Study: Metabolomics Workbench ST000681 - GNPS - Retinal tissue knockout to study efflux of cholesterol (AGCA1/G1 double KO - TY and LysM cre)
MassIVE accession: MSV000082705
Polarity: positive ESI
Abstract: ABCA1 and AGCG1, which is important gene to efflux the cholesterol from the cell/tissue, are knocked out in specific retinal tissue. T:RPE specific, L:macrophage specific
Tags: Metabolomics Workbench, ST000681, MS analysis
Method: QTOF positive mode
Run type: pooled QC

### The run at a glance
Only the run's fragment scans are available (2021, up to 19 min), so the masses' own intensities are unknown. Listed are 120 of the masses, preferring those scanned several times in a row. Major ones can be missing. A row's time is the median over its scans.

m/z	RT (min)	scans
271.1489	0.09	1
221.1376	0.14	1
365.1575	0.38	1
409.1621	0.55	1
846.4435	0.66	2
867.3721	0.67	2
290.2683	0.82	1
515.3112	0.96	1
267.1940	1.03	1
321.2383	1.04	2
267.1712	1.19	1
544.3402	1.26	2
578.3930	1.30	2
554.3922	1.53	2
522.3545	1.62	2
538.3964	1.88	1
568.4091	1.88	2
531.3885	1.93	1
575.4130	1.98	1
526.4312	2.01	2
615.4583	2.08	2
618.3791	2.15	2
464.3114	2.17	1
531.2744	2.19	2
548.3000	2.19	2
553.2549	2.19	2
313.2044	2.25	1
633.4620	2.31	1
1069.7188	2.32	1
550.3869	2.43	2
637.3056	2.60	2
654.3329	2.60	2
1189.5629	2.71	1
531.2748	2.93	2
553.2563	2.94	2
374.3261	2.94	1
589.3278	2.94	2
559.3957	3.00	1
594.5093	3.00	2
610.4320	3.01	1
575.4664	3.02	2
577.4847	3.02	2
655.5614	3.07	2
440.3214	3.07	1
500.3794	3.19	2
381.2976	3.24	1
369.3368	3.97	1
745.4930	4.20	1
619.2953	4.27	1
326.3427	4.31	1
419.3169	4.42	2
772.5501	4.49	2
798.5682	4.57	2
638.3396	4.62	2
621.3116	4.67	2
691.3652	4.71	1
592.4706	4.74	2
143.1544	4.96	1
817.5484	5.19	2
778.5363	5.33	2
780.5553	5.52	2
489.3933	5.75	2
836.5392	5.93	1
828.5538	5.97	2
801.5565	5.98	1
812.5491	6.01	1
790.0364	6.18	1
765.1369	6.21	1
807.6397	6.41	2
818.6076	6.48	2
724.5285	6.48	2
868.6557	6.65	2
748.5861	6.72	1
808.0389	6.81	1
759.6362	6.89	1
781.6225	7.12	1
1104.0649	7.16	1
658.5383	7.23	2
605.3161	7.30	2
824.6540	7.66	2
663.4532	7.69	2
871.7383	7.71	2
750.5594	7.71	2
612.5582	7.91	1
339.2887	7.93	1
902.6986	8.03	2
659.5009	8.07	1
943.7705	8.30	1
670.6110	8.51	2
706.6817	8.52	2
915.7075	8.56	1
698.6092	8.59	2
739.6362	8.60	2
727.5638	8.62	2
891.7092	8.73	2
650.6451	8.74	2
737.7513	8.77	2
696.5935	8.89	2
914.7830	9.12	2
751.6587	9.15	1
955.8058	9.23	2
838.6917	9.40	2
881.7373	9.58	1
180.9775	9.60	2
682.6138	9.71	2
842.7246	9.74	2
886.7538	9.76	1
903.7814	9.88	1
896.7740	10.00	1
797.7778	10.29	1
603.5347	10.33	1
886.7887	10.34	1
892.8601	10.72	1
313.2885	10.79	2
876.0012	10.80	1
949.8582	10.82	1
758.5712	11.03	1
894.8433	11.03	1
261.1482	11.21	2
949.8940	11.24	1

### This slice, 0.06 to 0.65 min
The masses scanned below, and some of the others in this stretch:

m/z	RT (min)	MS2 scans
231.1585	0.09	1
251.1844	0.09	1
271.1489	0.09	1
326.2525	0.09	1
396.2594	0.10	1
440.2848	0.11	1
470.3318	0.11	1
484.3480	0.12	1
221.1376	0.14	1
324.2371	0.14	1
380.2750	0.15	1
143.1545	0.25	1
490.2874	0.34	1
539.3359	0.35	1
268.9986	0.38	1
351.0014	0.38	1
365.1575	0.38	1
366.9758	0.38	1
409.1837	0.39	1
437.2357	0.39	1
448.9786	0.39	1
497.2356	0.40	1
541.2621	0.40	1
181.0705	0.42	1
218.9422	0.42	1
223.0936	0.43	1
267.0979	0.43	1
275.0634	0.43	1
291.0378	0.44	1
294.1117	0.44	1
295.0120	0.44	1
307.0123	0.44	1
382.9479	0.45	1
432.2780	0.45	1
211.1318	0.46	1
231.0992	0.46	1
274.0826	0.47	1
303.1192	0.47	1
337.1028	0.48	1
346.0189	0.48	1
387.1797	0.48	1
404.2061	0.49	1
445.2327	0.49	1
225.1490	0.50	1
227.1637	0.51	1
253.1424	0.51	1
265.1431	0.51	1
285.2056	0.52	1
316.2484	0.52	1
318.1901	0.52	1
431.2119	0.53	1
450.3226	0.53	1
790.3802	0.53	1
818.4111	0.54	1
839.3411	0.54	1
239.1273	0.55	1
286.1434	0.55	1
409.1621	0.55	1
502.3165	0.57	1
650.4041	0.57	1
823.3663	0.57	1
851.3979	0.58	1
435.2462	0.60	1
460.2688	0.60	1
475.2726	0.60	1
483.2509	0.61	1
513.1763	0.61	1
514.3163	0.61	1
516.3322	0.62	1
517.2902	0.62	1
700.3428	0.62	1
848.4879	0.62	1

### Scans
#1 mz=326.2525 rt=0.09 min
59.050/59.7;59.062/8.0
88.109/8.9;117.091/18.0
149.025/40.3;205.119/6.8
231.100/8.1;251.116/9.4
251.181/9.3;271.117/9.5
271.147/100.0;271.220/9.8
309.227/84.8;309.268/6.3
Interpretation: Best ion formula, uncertain: C15H36NO6+. A better scan would help confirm this.
Assigned peaks:
309.227 = C15H33O6+ (NH3 lost)
117.091 = C6H13O2+
59.050 = C3H7O+
Possible structures for C15H32O6 [M+NH4]+ (probability):
PPG (5), CC(O)COC(C)COC(C)COC(C)COC(C)CO (0.08)
OCCCOCCCOCCCOCCCOCCCO (0.08)
not listed (0.84)

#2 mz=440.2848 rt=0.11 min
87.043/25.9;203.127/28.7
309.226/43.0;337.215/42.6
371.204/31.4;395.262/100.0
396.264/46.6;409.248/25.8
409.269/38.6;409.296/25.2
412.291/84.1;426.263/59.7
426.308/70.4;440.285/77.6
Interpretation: Precursor loses CH3NO to 395.262. By mass alone: 87.043 C4H7O2+. No formula scored well. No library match.

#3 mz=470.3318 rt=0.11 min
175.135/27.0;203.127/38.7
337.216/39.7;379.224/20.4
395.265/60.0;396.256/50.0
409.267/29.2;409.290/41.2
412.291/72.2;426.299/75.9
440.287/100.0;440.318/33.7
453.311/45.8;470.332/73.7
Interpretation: Precursor loses CH2O to 440.318. No formula scored well. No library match.

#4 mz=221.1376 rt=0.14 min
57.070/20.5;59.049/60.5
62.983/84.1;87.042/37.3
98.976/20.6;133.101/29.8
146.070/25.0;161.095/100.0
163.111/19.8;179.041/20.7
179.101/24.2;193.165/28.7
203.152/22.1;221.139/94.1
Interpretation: By mass alone: 133.101 C10H13+, 59.049 C3H7O+, 57.070 C4H9+. No formula scored well. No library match.

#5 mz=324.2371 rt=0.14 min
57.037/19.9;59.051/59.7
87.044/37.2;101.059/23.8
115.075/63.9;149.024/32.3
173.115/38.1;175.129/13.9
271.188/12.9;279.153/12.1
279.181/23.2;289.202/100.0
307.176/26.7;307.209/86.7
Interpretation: Precursor loses NH3 to 307.209. By mass alone: 87.044 C4H7O2+. Ranked ion formulas (unconfirmed): C15H34NO6+ 0.38. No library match.

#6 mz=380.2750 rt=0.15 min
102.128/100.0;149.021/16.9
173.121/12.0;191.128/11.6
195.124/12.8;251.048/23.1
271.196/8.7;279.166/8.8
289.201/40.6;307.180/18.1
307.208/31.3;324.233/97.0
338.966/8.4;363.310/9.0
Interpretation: By mass alone: 102.128 C6H16N+. No formula scored well. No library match.

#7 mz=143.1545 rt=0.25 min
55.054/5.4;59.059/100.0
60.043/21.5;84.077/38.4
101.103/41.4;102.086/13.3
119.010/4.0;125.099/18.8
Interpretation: By mass alone: 59.059 C2H7N2+, 55.054 C4H7+. No formula scored well. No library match.

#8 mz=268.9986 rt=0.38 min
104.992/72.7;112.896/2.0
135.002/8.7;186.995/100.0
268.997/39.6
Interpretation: Likely salt cluster ion: C6H9O6Na4+.

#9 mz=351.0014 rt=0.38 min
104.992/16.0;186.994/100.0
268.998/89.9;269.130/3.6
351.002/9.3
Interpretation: Likely salt cluster ion: C8H12O8Na5+.

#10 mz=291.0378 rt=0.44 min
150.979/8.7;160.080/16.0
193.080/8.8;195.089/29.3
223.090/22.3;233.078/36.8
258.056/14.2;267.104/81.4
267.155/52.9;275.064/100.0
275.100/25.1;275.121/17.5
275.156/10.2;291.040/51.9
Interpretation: No formula scored well. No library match.

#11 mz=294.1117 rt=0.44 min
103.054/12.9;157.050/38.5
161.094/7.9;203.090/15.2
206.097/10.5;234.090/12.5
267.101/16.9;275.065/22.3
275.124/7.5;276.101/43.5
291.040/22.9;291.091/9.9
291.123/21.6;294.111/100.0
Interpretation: [M+H]+ of C18H15NO3; best candidate, uncertain: oxaprozin, O=C(O)CCc1nc(-c2ccccc2)c(-c2ccccc2)o1.

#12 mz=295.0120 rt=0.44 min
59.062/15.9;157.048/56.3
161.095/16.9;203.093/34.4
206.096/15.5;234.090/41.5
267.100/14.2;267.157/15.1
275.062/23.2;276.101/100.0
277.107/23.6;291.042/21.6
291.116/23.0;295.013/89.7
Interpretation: Reads as inorganic or metal-containing ion. A better scan would help confirm this.

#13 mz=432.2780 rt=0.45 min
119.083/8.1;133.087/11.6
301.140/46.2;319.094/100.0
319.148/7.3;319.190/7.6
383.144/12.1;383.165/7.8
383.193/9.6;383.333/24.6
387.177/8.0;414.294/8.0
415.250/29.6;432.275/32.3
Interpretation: Best ion formula, uncertain: C18H42NO10+. This spectrum alone may not be enough to confirm it. Much of the strong signal is not assigned to this ion.

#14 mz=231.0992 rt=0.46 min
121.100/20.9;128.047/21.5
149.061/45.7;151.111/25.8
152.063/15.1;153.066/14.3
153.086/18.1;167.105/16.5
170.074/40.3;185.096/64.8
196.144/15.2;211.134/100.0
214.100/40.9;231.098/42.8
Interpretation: No formula scored well. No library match.

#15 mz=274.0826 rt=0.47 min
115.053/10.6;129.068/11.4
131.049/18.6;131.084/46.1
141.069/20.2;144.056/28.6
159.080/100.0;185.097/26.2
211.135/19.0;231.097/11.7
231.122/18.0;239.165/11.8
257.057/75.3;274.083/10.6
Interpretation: Precursor loses NH3 to 257.057. Ranked ion formulas (unconfirmed): C13H12N3O4+ 0.86; C11H17NO5P+ 0.12. The first would be C13H11N3O4 as [M+H]+. If C13H12N3O4+: peaks explained: 257.057 C13H9N2O4+, 159.080 C11H11O+, 144.056 C8H6N3+, 141.069 C11H9+, 131.084 C10H11+, 131.049 C9H7O+, 115.053 C9H7+. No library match.

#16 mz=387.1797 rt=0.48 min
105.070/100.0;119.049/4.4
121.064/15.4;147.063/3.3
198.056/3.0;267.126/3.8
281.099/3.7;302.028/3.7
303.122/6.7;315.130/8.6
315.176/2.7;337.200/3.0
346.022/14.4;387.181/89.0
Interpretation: Best ion formula, uncertain: C22H27O6+. A better scan would help confirm this.
Assigned peaks:
387.181 = C22H27O6+ precursor
303.122 = C17H19O5+ (C5H8O lost)
121.064 = C8H9O+
119.049 = C8H7O+
105.070 = C8H9+
Possible structures for C22H26O6 [M+H]+ (probability):
Cc1ccc(C2OC3COC(c4ccc(C)cc4)OC3C(C(O)CO)O2)cc1 (0.24)
Cc1ccc(C2OC3COC(c4ccccc4C)OC3C(C(O)CO)O2)cc1 (0.05)
Cc1cccc(C2OC3COC(c4cccc(C)c4)OC3C(C(O)CO)O2)c1 (0.03)
Cc1ccccc1C1OC2COC(c3ccccc3C)OC2C(C(O)CO)O1 (0.03)
not listed (0.65)

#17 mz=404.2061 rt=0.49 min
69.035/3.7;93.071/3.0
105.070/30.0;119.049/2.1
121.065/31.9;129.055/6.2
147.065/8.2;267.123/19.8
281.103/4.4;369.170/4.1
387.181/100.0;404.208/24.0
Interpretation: Likely formula C22H26O6 ([M+NH4]+, ion C22H30NO6+).
Assigned peaks:
404.208 = C22H30NO6+ precursor
387.181 = C22H27O6+ (NH3 lost)
369.170 = C22H25O5+ (H2O + NH3 lost)
281.103 = C14H17O6+ (C8H13N lost)
267.123 = C14H19O5+ (C8H11NO lost)
147.065 = C6H11O4+
129.055 = C6H9O3+
121.065 = C8H9O+
105.070 = C8H9+
Possible structures for C22H26O6 [M+NH4]+ (probability):
Cc1ccc(C2OC3COC(c4ccc(C)cc4)OC3C(C(O)CO)O2)cc1 (0.47)
Cc1cccc(C2OC3COC(c4cccc(C)c4)OC3C(C(O)CO)O2)c1 (0.06)
Cc1ccccc1C1OC2COC(c3ccccc3C)OC2C(C(O)CO)O1 (0.05)
Cc1ccc(C2OCC(C3OC(c4ccc(C)cc4)OC3C(O)CO)O2)cc1 (0.04)
not listed (0.38)

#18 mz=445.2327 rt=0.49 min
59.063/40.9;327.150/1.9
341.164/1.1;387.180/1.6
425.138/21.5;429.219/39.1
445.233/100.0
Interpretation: Best ion formula, uncertain: C24H33N2O6+. Another ion of the same compound would help confirm this.

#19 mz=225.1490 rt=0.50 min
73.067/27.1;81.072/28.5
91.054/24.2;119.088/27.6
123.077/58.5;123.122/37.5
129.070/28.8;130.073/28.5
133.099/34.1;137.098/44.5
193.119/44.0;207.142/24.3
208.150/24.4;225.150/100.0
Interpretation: Ion formula C13H21O3+; adduct and structure open. Much of the strong signal is not assigned to this ion.

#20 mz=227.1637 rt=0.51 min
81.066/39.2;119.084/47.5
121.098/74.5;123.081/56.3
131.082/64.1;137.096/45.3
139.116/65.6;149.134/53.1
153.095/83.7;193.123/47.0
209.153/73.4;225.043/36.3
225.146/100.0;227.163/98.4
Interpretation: Best ion formula, uncertain: C13H23O3+. Much of the strong signal is not assigned to this ion.

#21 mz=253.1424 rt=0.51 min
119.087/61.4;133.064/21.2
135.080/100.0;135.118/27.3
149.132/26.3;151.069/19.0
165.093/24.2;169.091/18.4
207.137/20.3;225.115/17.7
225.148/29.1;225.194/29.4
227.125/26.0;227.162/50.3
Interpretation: By mass alone: 119.087 C9H11+. No formula scored well. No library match.

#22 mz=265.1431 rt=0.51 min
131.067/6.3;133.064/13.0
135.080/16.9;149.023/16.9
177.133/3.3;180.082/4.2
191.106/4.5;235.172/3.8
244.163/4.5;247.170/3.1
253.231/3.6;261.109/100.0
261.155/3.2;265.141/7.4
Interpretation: Best ion formula, uncertain: C13H22NaO4+. Another ion of the same compound would help confirm this. Much of the strong signal is not assigned to this ion.

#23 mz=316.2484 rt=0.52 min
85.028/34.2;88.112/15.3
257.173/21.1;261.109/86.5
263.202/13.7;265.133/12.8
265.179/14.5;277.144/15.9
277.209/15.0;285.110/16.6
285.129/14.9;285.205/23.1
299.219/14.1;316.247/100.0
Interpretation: Best ion formula, uncertain: C17H34NO4+.

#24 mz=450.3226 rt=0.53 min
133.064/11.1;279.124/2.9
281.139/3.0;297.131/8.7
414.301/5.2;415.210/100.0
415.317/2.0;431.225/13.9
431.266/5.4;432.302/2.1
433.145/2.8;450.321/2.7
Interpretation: Best ion formula, uncertain: C26H44NO5+. Much of the strong signal is not assigned to this ion.

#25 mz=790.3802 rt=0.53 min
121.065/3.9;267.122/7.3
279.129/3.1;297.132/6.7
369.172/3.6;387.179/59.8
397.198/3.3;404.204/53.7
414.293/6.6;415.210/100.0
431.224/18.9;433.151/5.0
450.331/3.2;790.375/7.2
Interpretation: Elutes with scan 17, and together they fit one molecule, C22H26O6, as [M+NH4]+ there and [2M+NH4]+ here. The ion is then C44H56NO12+.
Assigned peaks:
790.375 = C44H56NO12+ precursor
415.210 = C24H31O6+
387.179 = C22H27O6+
297.132 = C15H21O6+
267.122 = C14H19O5+

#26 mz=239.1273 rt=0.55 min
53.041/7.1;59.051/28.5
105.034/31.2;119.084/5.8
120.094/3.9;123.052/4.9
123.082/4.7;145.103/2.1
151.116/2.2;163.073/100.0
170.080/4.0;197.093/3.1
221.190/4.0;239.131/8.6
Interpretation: Ion formula C13H19O4+; adduct and structure open. A better scan would help confirm this. Much of the strong signal is not assigned to this ion.

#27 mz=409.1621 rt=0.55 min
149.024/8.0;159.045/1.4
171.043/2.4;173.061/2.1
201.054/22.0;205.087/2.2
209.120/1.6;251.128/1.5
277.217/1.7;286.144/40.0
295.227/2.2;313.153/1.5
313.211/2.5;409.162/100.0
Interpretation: Elutes with scan 17, and the two masses fit one molecule, C22H26O6, as [M+NH4]+ there and [M+Na]+ here. So this ion is probably C22H26NaO6+.

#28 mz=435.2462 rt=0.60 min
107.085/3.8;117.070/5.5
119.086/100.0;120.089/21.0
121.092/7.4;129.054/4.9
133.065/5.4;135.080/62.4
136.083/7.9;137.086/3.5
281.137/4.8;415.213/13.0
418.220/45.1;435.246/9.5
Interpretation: Precursor loses NH3 to 418.220. Ranked ion formulas (unconfirmed): C18H35N4O8+ 0.55; C21H36N2NaO6+ 0.09. If C18H35N4O8+: fragment formulas: 418.220 C18H32N3O8+, 281.137 C15H21O5+, 135.080 C9H11O+, 133.065 C9H9O+, 129.054 C6H9O3+, 119.086 C9H11+, 117.070 C9H9+. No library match.

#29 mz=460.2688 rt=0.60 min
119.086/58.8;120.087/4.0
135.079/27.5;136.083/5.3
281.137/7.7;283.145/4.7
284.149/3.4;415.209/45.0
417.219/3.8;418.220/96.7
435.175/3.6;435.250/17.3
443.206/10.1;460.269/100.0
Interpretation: Precursor loses C3H6 to 418.220, C2H7N to 415.209. By mass alone: 119.086 C9H11+. No formula scored well. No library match.

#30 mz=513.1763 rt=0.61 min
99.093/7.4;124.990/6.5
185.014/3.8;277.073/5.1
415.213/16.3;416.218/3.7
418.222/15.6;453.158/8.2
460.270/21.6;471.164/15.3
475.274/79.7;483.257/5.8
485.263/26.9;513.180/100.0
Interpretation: Precursor loses C2H2O to 471.164. By mass alone: 99.093 C5H11N2+. No formula scored well. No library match.

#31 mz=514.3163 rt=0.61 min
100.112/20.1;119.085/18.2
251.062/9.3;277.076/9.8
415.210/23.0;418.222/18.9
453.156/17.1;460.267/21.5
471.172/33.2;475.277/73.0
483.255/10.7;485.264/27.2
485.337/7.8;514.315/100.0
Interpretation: By mass alone: 100.112 C6H14N+. No formula scored well. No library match.

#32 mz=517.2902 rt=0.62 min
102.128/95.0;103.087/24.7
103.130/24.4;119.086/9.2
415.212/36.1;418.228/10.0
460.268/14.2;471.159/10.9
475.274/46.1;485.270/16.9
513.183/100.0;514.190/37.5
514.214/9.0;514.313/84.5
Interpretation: By mass alone: 119.086 C9H11+, 103.087 C4H11N2O+, 102.128 C6H16N+. No formula scored well. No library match.

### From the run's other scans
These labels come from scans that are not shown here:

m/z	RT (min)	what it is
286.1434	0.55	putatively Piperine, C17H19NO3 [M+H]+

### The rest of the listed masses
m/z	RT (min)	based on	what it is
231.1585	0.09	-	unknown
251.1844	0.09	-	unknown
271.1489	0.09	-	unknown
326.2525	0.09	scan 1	tentatively C15H36NO6+
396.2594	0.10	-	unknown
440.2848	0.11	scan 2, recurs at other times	unknown (perhaps background, or a peak's tail)
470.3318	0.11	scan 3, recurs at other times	unknown (perhaps background, or a peak's tail)
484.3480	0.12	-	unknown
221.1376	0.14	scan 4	unknown
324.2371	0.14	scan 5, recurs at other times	unknown (perhaps background, or a peak's tail)
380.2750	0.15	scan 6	unknown
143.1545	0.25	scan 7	unknown
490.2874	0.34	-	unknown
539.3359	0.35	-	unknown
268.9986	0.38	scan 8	probably a salt cluster ion
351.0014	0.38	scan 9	probably a salt cluster ion
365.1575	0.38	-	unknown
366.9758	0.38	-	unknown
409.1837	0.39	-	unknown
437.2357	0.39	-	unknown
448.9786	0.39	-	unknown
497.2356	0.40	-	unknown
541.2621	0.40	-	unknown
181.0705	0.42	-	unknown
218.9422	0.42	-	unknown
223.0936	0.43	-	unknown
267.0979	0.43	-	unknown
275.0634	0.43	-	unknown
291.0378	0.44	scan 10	unknown
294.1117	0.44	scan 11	tentatively oxaprozin, C18H15NO3 [M+H]+
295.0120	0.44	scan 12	probably an inorganic or metal-containing ion
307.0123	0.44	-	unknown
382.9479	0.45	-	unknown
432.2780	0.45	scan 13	tentatively C18H42NO10+ (the spectrum may be mixed)
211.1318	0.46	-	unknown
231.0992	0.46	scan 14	unknown
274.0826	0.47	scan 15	unknown
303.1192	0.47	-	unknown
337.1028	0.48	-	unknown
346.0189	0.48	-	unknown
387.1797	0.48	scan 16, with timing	probably [M+H]+ of the molecule that gives 404.2061 (C22H26O6)
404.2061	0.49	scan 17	probably C22H26O6 [M+NH4]+
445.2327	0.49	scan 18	tentatively C24H33N2O6+
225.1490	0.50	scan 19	probably C13H21O3+ (the spectrum may be mixed)
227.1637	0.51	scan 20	tentatively C13H23O3+ (the spectrum may be mixed)
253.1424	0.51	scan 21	unknown
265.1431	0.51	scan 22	tentatively C13H22NaO4+ (the spectrum may be mixed)
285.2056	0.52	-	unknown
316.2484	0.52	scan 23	tentatively C17H34NO4+
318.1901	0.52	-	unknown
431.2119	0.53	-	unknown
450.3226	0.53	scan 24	tentatively C26H44NO5+ (the spectrum may be mixed)
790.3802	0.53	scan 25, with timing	probably [2M+NH4]+ of the molecule that gives 404.2061 (C22H26O6)
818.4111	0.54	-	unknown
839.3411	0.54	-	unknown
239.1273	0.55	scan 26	probably C13H19O4+ (the spectrum may be mixed)
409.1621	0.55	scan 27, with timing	probably [M+Na]+ of the molecule that gives 404.2061 (C22H26O6)
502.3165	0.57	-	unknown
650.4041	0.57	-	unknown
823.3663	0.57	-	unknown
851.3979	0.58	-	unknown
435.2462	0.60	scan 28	unknown
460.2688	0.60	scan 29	unknown
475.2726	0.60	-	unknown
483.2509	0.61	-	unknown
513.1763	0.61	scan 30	unknown
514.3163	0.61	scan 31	unknown
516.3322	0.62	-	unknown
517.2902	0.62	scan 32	unknown
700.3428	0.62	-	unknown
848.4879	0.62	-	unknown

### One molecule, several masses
- At 0.49 min, 4 masses probably come from one molecule, C22H26O6: 404.2061 [M+NH4]+, 387.1797 [M+H]+, 409.1621 [M+Na]+ and 790.3802 [2M+NH4]+.